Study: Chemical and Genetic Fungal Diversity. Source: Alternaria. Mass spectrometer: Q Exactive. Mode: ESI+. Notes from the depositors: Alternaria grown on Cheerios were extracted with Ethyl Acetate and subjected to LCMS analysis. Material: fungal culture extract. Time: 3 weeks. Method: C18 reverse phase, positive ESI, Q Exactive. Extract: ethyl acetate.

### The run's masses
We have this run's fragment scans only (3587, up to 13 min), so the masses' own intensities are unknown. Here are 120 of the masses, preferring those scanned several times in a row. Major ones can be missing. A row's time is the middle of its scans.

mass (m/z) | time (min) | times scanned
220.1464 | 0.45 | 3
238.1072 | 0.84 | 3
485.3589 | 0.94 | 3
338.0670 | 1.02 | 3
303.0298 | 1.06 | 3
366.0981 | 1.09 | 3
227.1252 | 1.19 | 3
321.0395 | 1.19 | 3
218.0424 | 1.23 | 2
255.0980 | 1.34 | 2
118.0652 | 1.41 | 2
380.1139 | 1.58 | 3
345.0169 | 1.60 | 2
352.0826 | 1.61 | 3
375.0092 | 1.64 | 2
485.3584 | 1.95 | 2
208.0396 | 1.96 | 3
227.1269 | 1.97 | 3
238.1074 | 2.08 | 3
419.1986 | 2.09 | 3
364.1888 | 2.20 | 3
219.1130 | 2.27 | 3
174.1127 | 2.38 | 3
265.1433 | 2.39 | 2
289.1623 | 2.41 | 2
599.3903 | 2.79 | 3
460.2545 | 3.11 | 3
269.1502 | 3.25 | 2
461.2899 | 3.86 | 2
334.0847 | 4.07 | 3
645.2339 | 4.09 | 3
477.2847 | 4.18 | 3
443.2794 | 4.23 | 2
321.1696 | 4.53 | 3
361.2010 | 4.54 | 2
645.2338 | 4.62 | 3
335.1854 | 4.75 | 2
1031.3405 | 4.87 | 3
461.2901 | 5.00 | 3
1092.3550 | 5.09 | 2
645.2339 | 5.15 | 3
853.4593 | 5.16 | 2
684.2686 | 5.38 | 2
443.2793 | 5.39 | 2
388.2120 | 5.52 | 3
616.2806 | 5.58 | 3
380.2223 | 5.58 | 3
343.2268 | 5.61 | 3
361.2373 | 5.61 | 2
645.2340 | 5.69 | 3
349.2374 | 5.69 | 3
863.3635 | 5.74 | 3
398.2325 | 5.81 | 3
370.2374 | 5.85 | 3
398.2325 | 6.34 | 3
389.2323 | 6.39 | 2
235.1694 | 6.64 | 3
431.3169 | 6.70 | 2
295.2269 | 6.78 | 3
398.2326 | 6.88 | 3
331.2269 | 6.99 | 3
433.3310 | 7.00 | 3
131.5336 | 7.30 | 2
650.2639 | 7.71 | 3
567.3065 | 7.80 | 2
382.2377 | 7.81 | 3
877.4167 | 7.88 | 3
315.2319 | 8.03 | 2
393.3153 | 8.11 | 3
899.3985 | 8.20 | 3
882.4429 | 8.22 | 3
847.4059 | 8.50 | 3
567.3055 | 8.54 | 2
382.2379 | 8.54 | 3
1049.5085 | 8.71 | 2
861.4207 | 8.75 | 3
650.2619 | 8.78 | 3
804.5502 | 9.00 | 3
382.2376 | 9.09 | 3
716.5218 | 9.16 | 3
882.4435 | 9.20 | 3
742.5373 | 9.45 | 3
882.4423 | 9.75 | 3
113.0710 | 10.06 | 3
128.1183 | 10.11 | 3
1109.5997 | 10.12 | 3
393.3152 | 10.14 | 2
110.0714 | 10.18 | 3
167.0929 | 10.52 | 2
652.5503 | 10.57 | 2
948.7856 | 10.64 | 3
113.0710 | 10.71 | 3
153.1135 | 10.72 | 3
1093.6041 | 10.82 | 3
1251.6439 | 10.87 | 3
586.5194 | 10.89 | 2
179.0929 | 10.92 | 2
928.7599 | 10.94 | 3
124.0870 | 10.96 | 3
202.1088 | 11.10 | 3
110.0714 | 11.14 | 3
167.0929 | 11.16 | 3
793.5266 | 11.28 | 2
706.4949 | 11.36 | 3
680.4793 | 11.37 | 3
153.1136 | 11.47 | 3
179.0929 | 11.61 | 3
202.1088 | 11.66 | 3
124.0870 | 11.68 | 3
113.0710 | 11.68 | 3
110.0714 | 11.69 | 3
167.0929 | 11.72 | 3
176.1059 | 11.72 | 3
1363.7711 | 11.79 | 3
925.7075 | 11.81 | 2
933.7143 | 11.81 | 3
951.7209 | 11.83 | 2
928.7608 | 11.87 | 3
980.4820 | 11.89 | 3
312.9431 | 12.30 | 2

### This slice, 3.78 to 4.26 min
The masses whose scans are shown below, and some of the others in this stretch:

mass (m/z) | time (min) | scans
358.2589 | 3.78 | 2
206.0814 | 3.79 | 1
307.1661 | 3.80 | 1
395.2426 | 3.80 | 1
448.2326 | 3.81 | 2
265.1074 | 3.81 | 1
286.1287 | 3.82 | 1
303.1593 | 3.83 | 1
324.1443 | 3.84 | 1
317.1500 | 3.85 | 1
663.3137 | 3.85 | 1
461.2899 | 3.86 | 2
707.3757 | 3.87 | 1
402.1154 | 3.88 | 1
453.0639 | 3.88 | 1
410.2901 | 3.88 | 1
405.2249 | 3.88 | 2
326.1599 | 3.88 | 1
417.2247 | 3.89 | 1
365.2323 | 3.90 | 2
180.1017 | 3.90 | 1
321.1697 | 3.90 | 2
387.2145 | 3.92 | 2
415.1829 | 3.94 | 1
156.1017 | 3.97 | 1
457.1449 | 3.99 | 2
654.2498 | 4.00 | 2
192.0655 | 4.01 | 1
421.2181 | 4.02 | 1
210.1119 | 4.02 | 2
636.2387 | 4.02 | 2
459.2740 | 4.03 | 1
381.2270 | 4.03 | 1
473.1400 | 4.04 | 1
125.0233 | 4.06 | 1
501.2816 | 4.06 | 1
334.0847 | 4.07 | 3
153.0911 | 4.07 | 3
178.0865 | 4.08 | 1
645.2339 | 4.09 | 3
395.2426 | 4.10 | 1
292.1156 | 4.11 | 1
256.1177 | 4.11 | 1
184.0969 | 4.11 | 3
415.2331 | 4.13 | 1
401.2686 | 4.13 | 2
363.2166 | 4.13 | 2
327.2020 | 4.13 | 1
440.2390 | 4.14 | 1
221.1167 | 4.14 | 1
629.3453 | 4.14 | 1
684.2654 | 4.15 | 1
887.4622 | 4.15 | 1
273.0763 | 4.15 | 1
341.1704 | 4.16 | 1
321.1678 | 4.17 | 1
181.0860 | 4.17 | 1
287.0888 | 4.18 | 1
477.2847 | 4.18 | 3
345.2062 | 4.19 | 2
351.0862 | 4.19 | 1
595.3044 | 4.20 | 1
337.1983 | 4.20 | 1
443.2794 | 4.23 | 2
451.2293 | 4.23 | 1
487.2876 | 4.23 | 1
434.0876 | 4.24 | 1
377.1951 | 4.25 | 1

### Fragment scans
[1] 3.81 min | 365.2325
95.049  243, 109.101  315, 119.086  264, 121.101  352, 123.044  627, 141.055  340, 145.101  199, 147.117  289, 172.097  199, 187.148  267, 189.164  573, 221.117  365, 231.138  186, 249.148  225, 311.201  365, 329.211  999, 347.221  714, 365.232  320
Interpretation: Ion formula C21H33O5+; adduct and structure open.
Assigned peaks:
- 95.049 C6H7O+
- 109.101 C8H13+
- 119.086 C9H11+
- 121.101 C9H13+
- 123.044 C7H7O2+
- 141.055 C7H9O3+
- 145.101 C11H13+
- 147.117 C11H15+
- 187.148 C14H19+
- 189.164 C14H21+
- 221.117 C13H17O3+
- 231.138 C15H19O2+
- 249.148 C15H21O3+
- 311.201 C21H27O2+ loss of 3 H2O
- 329.211 C21H29O3+ loss of 2 H2O
- 347.221 C21H31O4+ loss of H2O
- 365.232 C21H33O5+ (precursor)

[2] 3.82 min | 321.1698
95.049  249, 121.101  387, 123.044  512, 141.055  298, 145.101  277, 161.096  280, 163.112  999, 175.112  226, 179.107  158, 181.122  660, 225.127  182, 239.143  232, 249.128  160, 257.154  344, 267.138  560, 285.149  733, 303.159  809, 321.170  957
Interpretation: Ion formula C18H25O5+; adduct and structure open.
Assigned peaks:
- 95.049 C6H7O+
- 121.101 C9H13+
- 123.044 C7H7O2+
- 141.055 C7H9O3+
- 145.101 C11H13+
- 161.096 C11H13O+
- 163.112 C11H15O+
- 175.112 C12H15O+
- 179.107 C11H15O2+
- 181.122 C11H17O2+
- 225.127 C16H17O+
- 239.143 C17H19O+
- 249.128 C18H17O+
- 257.154 C17H21O2+ loss of CH2O2 + H2O
- 267.138 C18H19O2+ loss of 3 H2O
- 285.149 C18H21O3+ loss of 2 H2O
- 303.159 C18H23O4+ loss of H2O
- 321.170 C18H25O5+ (precursor)

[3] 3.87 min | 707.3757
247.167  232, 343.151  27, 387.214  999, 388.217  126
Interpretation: Formula candidates: C39H56NaO10+, score 0.22. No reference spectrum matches.

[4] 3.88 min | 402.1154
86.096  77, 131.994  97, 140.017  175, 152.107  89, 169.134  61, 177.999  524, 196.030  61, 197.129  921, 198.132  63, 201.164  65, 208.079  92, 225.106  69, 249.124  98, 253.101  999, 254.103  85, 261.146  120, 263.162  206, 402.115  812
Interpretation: Fragments with one fitting formula: 169.134 C9H17N2O+, 152.107 C9H14NO+, 86.096 C5H12N+. Formula candidates: C16H24N3O5S2+, score 0.25. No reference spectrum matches.

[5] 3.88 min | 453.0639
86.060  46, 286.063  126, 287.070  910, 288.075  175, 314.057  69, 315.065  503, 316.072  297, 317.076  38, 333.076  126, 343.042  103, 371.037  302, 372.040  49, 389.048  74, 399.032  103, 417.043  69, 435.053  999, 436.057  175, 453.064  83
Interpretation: Likely formula C23H16O8S ([M+H]+, ion C23H17O8S+).
Assigned peaks:
- 286.063 C19H10O3+•
- 287.070 C19H11O3+
- 315.065 C20H11O4+
- 333.076 C20H13O5+
- 343.042 C21H11O3S+
- 389.048 C22H13O5S+ loss of CH2O2 + H2O
- 417.043 C23H13O6S+ loss of 2 H2O
- 435.053 C23H15O7S+ loss of H2O
- 453.064 C23H17O8S+ (precursor)

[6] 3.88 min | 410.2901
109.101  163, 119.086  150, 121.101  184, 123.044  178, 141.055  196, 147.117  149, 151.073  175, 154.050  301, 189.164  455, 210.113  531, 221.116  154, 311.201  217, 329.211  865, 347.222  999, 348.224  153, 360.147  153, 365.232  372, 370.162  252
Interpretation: Ion formula C23H40NO5+; adduct and structure open.
Assigned peaks:
- 109.101 C8H13+
- 119.086 C9H11+
- 121.101 C9H13+
- 123.044 C7H7O2+
- 141.055 C7H9O3+
- 147.117 C11H15+
- 154.050 C7H8NO3+
- 189.164 C14H21+
- 210.113 C11H16NO3+
- 221.116 C13H17O3+
- 311.201 C21H27O2+
- 329.211 C21H29O3+
- 347.222 C21H31O4+
- 365.232 C21H33O5+ loss of C2H7N

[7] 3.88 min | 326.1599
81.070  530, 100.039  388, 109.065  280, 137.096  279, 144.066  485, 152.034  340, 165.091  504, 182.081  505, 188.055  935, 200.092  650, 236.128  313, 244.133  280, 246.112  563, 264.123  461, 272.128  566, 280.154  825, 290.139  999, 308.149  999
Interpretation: Likely formula C16H23NO6 ([M+H]+, ion C16H24NO6+).
Assigned peaks:
- 81.070 C6H9+
- 100.039 C4H6NO2+
- 109.065 C7H9O+
- 137.096 C9H13O+
- 144.066 C6H10NO3+
- 152.034 C7H6NO3+
- 165.091 C10H13O2+
- 182.081 C9H12NO3+
- 188.055 C7H10NO5+
- 200.092 C9H14NO4+
- 236.128 C13H18NO3+ loss of C3H6O3
- 244.133 C15H18NO2+
- 246.112 C14H16NO3+
- 264.123 C14H18NO4+ loss of C2H6O2
- 272.128 C16H18NO3+ loss of 3 H2O
- 280.154 C15H22NO4+ loss of CH2O2
- 290.139 C16H20NO4+ loss of 2 H2O
- 308.149 C16H22NO5+ loss of H2O

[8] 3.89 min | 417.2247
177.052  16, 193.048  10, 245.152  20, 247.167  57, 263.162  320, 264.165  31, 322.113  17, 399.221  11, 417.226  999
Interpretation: Likely formula C22H34O6 ([M+Na]+, ion C22H34NaO6+). Class: Prenol lipids.
Assigned peaks:
- 177.052 C8H10NaO3+
- 245.152 C14H22NaO2+
- 247.167 C14H24NaO2+
- 263.162 C14H24NaO3+
- 417.226 C22H34NaO6+ (precursor)
Ranked candidates for C22H34O6 [M+Na]+:
- 0.15 Guignardone W, COC1CC(O)C2=C(CC3C(C(C)=CCC(O)C(C)(C)O)CCC3(C)O2)C1=O
- 0.85 other

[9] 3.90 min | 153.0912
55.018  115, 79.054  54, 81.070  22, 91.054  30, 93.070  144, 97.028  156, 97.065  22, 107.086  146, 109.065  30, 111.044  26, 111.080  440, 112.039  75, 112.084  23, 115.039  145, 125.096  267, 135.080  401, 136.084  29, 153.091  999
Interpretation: Ion formula C9H13O2+; adduct and structure open.
Assigned peaks:
- 55.018 C3H3O+ loss of C6H10O
- 79.054 C6H7+ loss of C3H6O2
- 81.070 C6H9+ loss of C3H4O2
- 91.054 C7H7+ loss of C2H6O2
- 93.070 C7H9+ loss of C2H4O2
- 97.028 C5H5O2+ loss of C4H8
- 97.065 C6H9O+ loss of C3H4O
- 107.086 C8H11+ loss of CH2O2
- 109.065 C7H9O+ loss of C2H4O
- 111.044 C6H7O2+ loss of C3H6
- 111.080 C7H11O+ loss of C2H2O
- 125.096 C8H13O+ loss of CO
- 135.080 C9H11O+ loss of H2O
- 153.091 C9H13O2+ (precursor)

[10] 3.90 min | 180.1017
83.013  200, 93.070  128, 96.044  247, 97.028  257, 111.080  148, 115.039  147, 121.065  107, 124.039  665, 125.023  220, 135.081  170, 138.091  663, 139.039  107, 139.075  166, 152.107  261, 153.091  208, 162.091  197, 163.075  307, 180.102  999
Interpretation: Tentative composition C10H14NO2+.
Assigned peaks:
- 83.013 C4H3O2+ loss of C6H11N
- 93.070 C7H9+ loss of C3H5NO2
- 96.044 C5H6NO+ loss of C5H8O
- 97.028 C5H5O2+ loss of C5H9N
- 111.080 C7H11O+ loss of C3H3NO
- 121.065 C8H9O+ loss of C2H5NO
- 124.039 C6H6NO2+ loss of C4H8
- 135.081 C9H11O+ loss of CH3NO
- 138.091 C8H12NO+ loss of C2H2O
- 139.075 C8H11O2+ loss of C2H3N
- 152.107 C9H14NO+ loss of CO
- 153.091 C9H13O2+ loss of HCN
- 162.091 C10H12NO+ loss of H2O
- 163.075 C10H11O2+ loss of NH3
- 180.102 C10H14NO2+ (precursor)

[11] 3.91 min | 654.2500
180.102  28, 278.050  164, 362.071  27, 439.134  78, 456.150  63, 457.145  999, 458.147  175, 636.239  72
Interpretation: Ion C28H35F3N7O8+; neutral C28H34F3N7O8, RDBE 14; structure open.
Assigned peaks:
- 278.050 C8H7F3N5O3+
- 456.150 C19H21F3N5O5+
- 636.239 C28H33F3N7O7+ loss of H2O

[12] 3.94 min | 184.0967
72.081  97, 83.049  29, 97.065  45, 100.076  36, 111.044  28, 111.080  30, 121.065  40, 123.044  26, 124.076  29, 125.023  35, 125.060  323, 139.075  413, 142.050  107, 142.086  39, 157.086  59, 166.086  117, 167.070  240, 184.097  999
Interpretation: Likely formula C9H13NO3 ([M+H]+, ion C9H14NO3+).
Assigned peaks:
- 72.081 C4H10N+
- 83.049 C5H7O+
- 97.065 C6H9O+ loss of C3H5NO2
- 100.076 C5H10NO+ loss of C4H4O2
- 111.044 C6H7O2+ loss of C3H7NO
- 111.080 C7H11O+ loss of C2H3NO2
- 121.065 C8H9O+ loss of CH5NO2
- 123.044 C7H7O2+ loss of C2H7NO
- 124.076 C7H10NO+ loss of C2H4O2
- 125.023 C6H5O3+ loss of C3H9N
- 125.060 C7H9O2+ loss of C2H5NO
- 139.075 C8H11O2+ loss of CH3NO
- 142.050 C6H8NO3+ loss of C3H6
- 142.086 C7H12NO2+ loss of C2H2O
- 157.086 C8H13O3+ loss of HCN
- 166.086 C9H12NO2+ loss of H2O
- 167.070 C9H11O3+ loss of NH3
- 184.097 C9H14NO3+ (precursor)
Ranked candidates for C9H13NO3 [M+H]+:
- 0.15 3-Aipta, CC(=O)C1=C(O)C(C(C)C)NC1=O
- 0.85 other

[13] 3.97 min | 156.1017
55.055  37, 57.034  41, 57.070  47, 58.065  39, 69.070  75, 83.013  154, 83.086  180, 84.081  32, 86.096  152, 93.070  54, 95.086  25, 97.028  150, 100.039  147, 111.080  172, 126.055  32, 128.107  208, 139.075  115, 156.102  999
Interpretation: Likely formula C8H13NO2 ([M+H]+, ion C8H14NO2+).
Assigned peaks:
- 55.055 C4H7+
- 57.034 C3H5O+ loss of C5H9NO
- 57.070 C4H9+ loss of C4H5NO2
- 58.065 C3H8N+ loss of C5H6O2
- 69.070 C5H9+ loss of C3H5NO2
- 83.013 C4H3O2+ loss of C4H11N
- 83.086 C6H11+ loss of C2H3NO2
- 84.081 C5H10N+ loss of C3H4O2
- 86.096 C5H12N+ loss of C3H2O2
- 93.070 C7H9+ loss of CH5NO2
- 95.086 C7H11+ loss of CH3NO2
- 97.028 C5H5O2+ loss of C3H9N
- 100.039 C4H6NO2+ loss of C4H8
- 111.080 C7H11O+ loss of CH3NO
- 126.055 C6H8NO2+ loss of C2H6
- 128.107 C7H14NO+ loss of CO
- 139.075 C8H11O2+ loss of NH3
- 156.102 C8H14NO2+ (precursor)
Ranked candidates for C8H13NO2 [M+H]+:
- 0.09 Bemegride, CCC1(C)CC(=O)NC(=O)C1
- 0.09 3-hydroxy-2-(2-methylpropyl)-1,2-dihydropyrrol-5-one, CC(C)CC1NC(=O)C=C1O
- 0.09 3-butan-2-ylpyrrolidine-2,5-dione, CCC(C)C1CC(=O)NC1=O
- 0.73 other

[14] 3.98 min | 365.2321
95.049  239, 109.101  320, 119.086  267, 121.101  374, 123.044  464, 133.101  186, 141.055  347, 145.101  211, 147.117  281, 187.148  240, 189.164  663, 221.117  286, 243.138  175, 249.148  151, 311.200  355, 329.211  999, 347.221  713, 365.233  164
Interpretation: Ion formula C21H33O5+; adduct and structure open.
Assigned peaks:
- 95.049 C6H7O+
- 109.101 C8H13+
- 119.086 C9H11+
- 121.101 C9H13+
- 123.044 C7H7O2+
- 133.101 C10H13+
- 141.055 C7H9O3+
- 145.101 C11H13+
- 147.117 C11H15+
- 187.148 C14H19+
- 189.164 C14H21+
- 221.117 C13H17O3+
- 311.200 C21H27O2+ loss of 3 H2O
- 329.211 C21H29O3+ loss of 2 H2O
- 347.221 C21H31O4+ loss of H2O
- 365.233 C21H33O5+ (precursor)

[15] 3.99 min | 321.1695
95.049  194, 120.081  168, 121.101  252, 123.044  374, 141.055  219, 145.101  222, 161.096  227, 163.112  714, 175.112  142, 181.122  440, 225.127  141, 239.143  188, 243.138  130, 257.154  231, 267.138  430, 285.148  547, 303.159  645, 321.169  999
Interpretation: Formula C18H24O5 ([M+H]+), rings plus double bonds: 7. No structure assigned.
Assigned peaks:
- 95.049 C6H7O+
- 121.101 C9H13+
- 123.044 C7H7O2+
- 141.055 C7H9O3+
- 145.101 C11H13+
- 161.096 C11H13O+
- 163.112 C11H15O+
- 175.112 C12H15O+
- 181.122 C11H17O2+
- 225.127 C16H17O+
- 239.143 C17H19O+
- 243.138 C16H19O2+ loss of C2H6O3
- 257.154 C17H21O2+ loss of CH2O2 + H2O
- 267.138 C18H19O2+ loss of 3 H2O
- 285.148 C18H21O3+ loss of 2 H2O
- 303.159 C18H23O4+ loss of H2O
- 321.169 C18H25O5+ (precursor)

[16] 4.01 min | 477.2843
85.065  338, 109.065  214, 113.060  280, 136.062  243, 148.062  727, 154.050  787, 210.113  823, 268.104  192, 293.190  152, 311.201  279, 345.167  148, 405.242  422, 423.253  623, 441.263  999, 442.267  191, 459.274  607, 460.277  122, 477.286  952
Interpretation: Ion formula C27H41O7+; adduct and structure open.
Assigned peaks:
- 85.065 C5H9O+
- 109.065 C7H9O+
- 113.060 C6H9O2+
- 311.201 C21H27O2+
- 405.242 C27H33O3+
- 423.253 C27H35O4+ loss of 3 H2O
- 441.263 C27H37O5+ loss of 2 H2O
- 459.274 C27H39O6+ loss of H2O
- 477.286 C27H41O7+ (precursor)

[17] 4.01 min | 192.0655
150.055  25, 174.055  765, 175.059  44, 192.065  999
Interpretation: Ion formula C10H10NO3+; adduct and structure open.
Assigned peaks:
- 174.055 C10H8NO2+ loss of H2O
- 192.065 C10H10NO3+ (precursor)

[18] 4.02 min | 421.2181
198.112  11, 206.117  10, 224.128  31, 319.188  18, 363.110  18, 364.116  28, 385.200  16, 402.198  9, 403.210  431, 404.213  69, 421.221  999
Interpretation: Likely formula C21H34O7 ([M+Na]+, ion C21H34NaO7+).
Assigned peaks:
- 319.188 C17H28NaO4+
- 403.210 C21H32NaO6+ loss of H2O
- 421.221 C21H34NaO7+ (precursor)

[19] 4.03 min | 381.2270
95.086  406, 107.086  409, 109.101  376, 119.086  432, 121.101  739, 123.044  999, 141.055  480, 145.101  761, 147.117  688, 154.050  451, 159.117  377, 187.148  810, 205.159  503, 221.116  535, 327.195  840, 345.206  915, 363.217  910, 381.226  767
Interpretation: Ion formula C21H33O6+; adduct and structure open.
Assigned peaks:
- 95.086 C7H11+
- 107.086 C8H11+
- 109.101 C8H13+
- 119.086 C9H11+
- 121.101 C9H13+
- 123.044 C7H7O2+
- 141.055 C7H9O3+
- 145.101 C11H13+
- 147.117 C11H15+
- 159.117 C12H15+
- 187.148 C14H19+
- 205.159 C14H21O+
- 327.195 C21H27O3+ loss of 3 H2O
- 345.206 C21H29O4+ loss of 2 H2O
- 363.217 C21H31O5+ loss of H2O
- 381.226 C21H33O6+ (precursor)

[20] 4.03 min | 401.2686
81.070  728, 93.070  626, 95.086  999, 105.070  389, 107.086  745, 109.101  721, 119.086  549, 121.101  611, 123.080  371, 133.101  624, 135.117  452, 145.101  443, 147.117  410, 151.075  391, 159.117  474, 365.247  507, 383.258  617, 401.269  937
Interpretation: Level 3: related to the [M+H]+ ion of terpestacin, CC1=CCC2(C)C(=O)C(=O)C(=C(C)CO)C2CCC(C)C(O)CCC(C)=CCC1, with -H2 (-2.0157 Da). That gives C25H36O4 ([M+H]+). Most simply two fewer hydrogens (one more ring or double bond), position undetermined. Treat the relationship as a lead only.
Assigned peaks:
- 81.070 C6H9+
- 93.070 C7H9+
- 95.086 C7H11+
- 105.070 C8H9+
- 107.086 C8H11+
- 109.101 C8H13+
- 119.086 C9H11+
- 121.101 C9H13+
- 123.080 C8H11O+
- 133.101 C10H13+
- 135.117 C10H15+
- 145.101 C11H13+
- 147.117 C11H15+
- 151.075 C9H11O2+
- 159.117 C12H15+
- 365.247 C25H33O2+ loss of 2 H2O
- 383.258 C25H35O3+ loss of H2O
- 401.269 C25H37O4+ (precursor)

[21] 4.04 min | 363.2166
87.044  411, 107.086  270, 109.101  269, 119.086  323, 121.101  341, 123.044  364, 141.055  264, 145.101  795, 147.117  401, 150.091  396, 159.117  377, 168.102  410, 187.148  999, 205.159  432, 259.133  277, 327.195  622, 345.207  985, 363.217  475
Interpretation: Ion formula C21H31O5+; adduct and structure open.
Assigned peaks:
- 87.044 C4H7O2+
- 107.086 C8H11+
- 109.101 C8H13+
- 119.086 C9H11+
- 121.101 C9H13+
- 123.044 C7H7O2+
- 141.055 C7H9O3+
- 145.101 C11H13+
- 147.117 C11H15+
- 159.117 C12H15+
- 187.148 C14H19+
- 205.159 C14H21O+
- 259.133 C16H19O3+
- 327.195 C21H27O3+ loss of 2 H2O
- 345.207 C21H29O4+ loss of H2O
- 363.217 C21H31O5+ (precursor)

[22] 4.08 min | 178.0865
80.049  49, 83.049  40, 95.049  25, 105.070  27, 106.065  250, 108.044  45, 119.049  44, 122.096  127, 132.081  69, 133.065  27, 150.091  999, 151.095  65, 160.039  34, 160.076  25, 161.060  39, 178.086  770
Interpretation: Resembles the [M+H]+ spectrum of 6-Amino-2H-chromen-2-one (Nc1ccc2oc(=O)ccc2c1, m/z 162.0550); the precursor differs by +CH4. Formula C10H11NO2, [M+H]+. Treat the relationship as a lead only.
Assigned peaks:
- 95.049 C6H7O+ loss of C4H5NO
- 105.070 C8H9+ loss of C2H3NO2
- 106.065 C7H8N+ loss of C3H4O2
- 122.096 C8H12N+ loss of C2O2
- 132.081 C9H10N+ loss of CH2O2
- 150.091 C9H12NO+ loss of CO
- 160.076 C10H10NO+ loss of H2O
- 178.086 C10H12NO2+ (precursor)

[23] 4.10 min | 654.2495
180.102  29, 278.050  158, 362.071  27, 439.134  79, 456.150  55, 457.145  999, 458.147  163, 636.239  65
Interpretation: C28H35F3N7O8+ fits the precursor's mass; [M+H]+ of C28H34F3N7O8. Structure not assigned.
Assigned peaks:
- 278.050 C8H7F3N5O3+
- 636.239 C28H33F3N7O7+ loss of H2O

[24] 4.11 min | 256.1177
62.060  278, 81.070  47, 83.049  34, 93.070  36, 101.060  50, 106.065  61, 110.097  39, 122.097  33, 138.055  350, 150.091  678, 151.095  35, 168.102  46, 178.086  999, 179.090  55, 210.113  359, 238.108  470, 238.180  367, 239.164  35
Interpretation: Likely formula C12H17NO5 ([M+H]+, ion C12H18NO5+).
Assigned peaks:
- 62.060 C2H8NO+
- 81.070 C6H9+
- 101.060 C5H9O2+
- 106.065 C7H8N+
- 138.055 C7H8NO2+
- 150.091 C9H12NO+
- 168.102 C9H14NO2+ loss of C3H4O3
- 178.086 C10H12NO2+ loss of C2H6O3
- 210.113 C11H16NO3+ loss of CH2O2
- 238.108 C12H16NO4+ loss of H2O

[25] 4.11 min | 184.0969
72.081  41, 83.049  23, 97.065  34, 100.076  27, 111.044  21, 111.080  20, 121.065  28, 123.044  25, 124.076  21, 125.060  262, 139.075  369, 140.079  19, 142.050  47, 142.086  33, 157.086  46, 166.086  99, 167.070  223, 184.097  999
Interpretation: Likely formula C9H13NO3 ([M+H]+, ion C9H14NO3+).
Assigned peaks:
- 72.081 C4H10N+
- 83.049 C5H7O+
- 97.065 C6H9O+ loss of C3H5NO2
- 100.076 C5H10NO+ loss of C4H4O2
- 111.044 C6H7O2+ loss of C3H7NO
- 111.080 C7H11O+ loss of C2H3NO2
- 121.065 C8H9O+ loss of CH5NO2
- 123.044 C7H7O2+ loss of C2H7NO
- 124.076 C7H10NO+ loss of C2H4O2
- 125.060 C7H9O2+ loss of C2H5NO
- 139.075 C8H11O2+ loss of CH3NO
- 142.050 C6H8NO3+ loss of C3H6
- 142.086 C7H12NO2+ loss of C2H2O
- 157.086 C8H13O3+ loss of HCN
- 166.086 C9H12NO2+ loss of H2O
- 167.070 C9H11O3+ loss of NH3
- 184.097 C9H14NO3+ (precursor)
Ranked candidates for C9H13NO3 [M+H]+:
- 0.15 3-Aipta, CC(=O)C1=C(O)C(C(C)C)NC1=O
- 0.85 other

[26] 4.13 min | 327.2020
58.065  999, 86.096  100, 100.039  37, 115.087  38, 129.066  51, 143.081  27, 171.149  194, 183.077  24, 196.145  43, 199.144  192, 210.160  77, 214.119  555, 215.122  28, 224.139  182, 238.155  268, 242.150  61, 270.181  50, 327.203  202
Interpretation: Likely formula C15H26N4O4 ([M+H]+, ion C15H27N4O4+).
Assigned peaks:
- 58.065 C3H8N+
- 86.096 C5H12N+
- 129.066 C5H9N2O2+
- 171.149 C9H19N2O+
- 196.145 C10H18N3O+
- 199.144 C10H19N2O2+
- 210.160 C11H20N3O+
- 214.119 C9H16N3O3+
- 224.139 C11H18N3O2+
- 238.155 C12H20N3O2+ loss of C3H7NO2
- 242.150 C11H20N3O3+ loss of C4H7NO
- 270.181 C13H24N3O3+ loss of C2H3NO
- 327.203 C15H27N4O4+ (precursor)

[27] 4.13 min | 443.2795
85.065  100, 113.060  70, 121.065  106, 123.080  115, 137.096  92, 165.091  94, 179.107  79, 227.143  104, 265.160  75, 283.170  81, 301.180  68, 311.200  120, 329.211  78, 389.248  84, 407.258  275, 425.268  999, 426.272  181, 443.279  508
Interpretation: Ion formula C27H39O5+; adduct and structure open.
Assigned peaks:
- 85.065 C5H9O+
- 113.060 C6H9O2+
- 121.065 C8H9O+
- 123.080 C8H11O+
- 137.096 C9H13O+
- 165.091 C10H13O2+
- 179.107 C11H15O2+
- 227.143 C16H19O+
- 283.170 C19H23O2+
- 301.180 C19H25O3+
- 311.200 C21H27O2+
- 329.211 C21H29O3+
- 389.248 C27H33O2+ loss of 3 H2O
- 407.258 C27H35O3+ loss of 2 H2O
- 425.268 C27H37O4+ loss of H2O
- 443.279 C27H39O5+ (precursor)

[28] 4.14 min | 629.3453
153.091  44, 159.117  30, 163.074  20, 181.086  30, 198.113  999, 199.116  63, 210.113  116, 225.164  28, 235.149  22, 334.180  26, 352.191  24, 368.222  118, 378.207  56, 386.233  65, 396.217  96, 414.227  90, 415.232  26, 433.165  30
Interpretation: Tentative composition C35H45N6O5+.
Assigned peaks:
- 153.091 C9H13O2+
- 198.113 C10H16NO3+
- 210.113 C11H16NO3+
- 368.222 C23H30NO3+
- 378.207 C24H28NO3+
- 396.217 C24H30NO4+
- 414.227 C24H32NO5+

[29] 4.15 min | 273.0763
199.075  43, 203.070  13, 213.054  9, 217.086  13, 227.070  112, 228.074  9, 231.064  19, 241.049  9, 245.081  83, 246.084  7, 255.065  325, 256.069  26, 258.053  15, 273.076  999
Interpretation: Ion formula C15H13O5+; adduct and structure open.
Assigned peaks:
- 199.075 C13H11O2+ loss of C2H2O3
- 227.070 C14H11O3+ loss of CH2O2
- 245.081 C14H13O4+ loss of CO
- 255.065 C15H11O4+ loss of H2O
- 273.076 C15H13O5+ (precursor)

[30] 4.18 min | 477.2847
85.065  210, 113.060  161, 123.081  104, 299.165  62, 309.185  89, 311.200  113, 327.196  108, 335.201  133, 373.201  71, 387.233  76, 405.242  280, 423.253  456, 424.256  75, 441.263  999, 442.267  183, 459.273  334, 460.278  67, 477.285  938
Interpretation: Ion formula C27H41O7+; adduct and structure open.
Assigned peaks:
- 85.065 C5H9O+
- 113.060 C6H9O2+
- 123.081 C8H11O+
- 299.165 C19H23O3+
- 311.200 C21H27O2+
- 327.196 C21H27O3+
- 373.201 C22H29O5+
- 387.233 C27H31O2+
- 405.242 C27H33O3+
- 423.253 C27H35O4+ loss of 3 H2O
- 441.263 C27H37O5+ loss of 2 H2O
- 459.273 C27H39O6+ loss of H2O
- 477.285 C27H41O7+ (precursor)

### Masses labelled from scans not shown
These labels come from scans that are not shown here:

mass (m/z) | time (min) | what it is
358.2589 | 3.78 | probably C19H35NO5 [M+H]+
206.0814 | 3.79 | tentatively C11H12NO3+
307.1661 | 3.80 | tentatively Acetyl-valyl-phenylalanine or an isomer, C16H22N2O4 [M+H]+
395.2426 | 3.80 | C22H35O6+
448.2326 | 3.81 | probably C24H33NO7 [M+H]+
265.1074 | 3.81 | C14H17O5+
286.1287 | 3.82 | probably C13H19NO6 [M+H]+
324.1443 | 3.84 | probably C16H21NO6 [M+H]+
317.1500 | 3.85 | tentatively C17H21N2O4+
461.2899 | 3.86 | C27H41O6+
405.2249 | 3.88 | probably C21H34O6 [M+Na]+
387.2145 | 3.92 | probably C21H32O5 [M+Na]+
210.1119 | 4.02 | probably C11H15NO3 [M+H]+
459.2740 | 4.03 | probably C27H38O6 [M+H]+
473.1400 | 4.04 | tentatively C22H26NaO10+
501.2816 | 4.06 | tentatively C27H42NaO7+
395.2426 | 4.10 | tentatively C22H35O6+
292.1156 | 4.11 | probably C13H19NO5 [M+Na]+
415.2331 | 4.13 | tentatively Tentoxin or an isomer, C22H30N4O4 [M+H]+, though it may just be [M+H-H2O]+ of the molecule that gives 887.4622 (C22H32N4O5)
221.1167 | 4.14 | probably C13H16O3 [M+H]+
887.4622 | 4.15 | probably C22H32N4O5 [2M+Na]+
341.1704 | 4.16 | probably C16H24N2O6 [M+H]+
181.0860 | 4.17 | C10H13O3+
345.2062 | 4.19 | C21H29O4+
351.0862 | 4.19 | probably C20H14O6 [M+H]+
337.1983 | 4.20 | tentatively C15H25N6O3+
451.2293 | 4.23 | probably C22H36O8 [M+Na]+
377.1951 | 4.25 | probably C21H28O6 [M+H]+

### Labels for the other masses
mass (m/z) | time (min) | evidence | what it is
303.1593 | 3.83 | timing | probably [M+H-H2O]+ of the molecule that gives 321.1697 (C18H24O5)
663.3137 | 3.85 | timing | probably [2M+Na]+ of the molecule that gives 321.1697 (C18H24O5)
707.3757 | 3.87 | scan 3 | unassigned
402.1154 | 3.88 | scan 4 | unassigned
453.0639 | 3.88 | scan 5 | probably C23H16O8S [M+H]+
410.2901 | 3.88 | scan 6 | C23H40NO5+
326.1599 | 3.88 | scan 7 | probably C16H23NO6 [M+H]+
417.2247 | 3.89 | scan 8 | probably C22H34O6 [M+Na]+
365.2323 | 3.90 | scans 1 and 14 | C21H33O5+
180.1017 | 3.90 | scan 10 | tentatively C10H14NO2+
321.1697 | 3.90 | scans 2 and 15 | probably C18H24O5 [M+H]+
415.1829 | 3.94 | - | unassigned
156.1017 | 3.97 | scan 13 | probably C8H13NO2 [M+H]+
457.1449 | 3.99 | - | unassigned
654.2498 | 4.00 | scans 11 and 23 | probably C28H34F3N7O8 [M+H]+
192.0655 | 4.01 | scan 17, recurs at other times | C10H10NO3+ (perhaps background, or a peak's tail)
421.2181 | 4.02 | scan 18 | probably C21H34O7 [M+Na]+
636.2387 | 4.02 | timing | probably [M+H-H2O]+ of the molecule that gives 654.2498 (C28H34F3N7O8)
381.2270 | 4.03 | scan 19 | C21H33O6+
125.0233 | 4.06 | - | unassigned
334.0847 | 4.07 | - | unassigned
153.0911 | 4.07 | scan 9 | C9H13O2+
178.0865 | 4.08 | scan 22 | probably C10H11NO2 [M+H]+
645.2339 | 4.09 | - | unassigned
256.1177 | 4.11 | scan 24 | probably C12H17NO5 [M+H]+
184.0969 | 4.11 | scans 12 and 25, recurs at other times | probably C9H13NO3 [M+H]+ (perhaps background, or a peak's tail)
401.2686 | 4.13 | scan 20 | probably C25H36O4 [M+H]+
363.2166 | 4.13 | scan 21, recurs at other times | C21H31O5+ (perhaps background, or a peak's tail)
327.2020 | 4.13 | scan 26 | probably C15H26N4O4 [M+H]+
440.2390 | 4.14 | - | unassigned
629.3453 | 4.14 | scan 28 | tentatively C35H45N6O5+
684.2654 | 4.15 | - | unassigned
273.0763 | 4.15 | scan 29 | C15H13O5+
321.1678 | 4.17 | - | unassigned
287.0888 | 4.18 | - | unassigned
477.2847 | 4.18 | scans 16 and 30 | C27H41O7+
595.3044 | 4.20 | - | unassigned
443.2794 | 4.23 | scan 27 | C27H39O5+
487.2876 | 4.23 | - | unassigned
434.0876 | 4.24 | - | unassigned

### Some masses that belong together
- At 3.90 min, 3 masses probably come from one molecule, C18H24O5: 321.1697 [M+H]+, 303.1593 [M+H-H2O]+ and 663.3137 [2M+Na]+.
- At 4.00 min, 2 masses probably come from one molecule, C28H34F3N7O8: 654.2498 [M+H]+ and 636.2387 [M+H-H2O]+.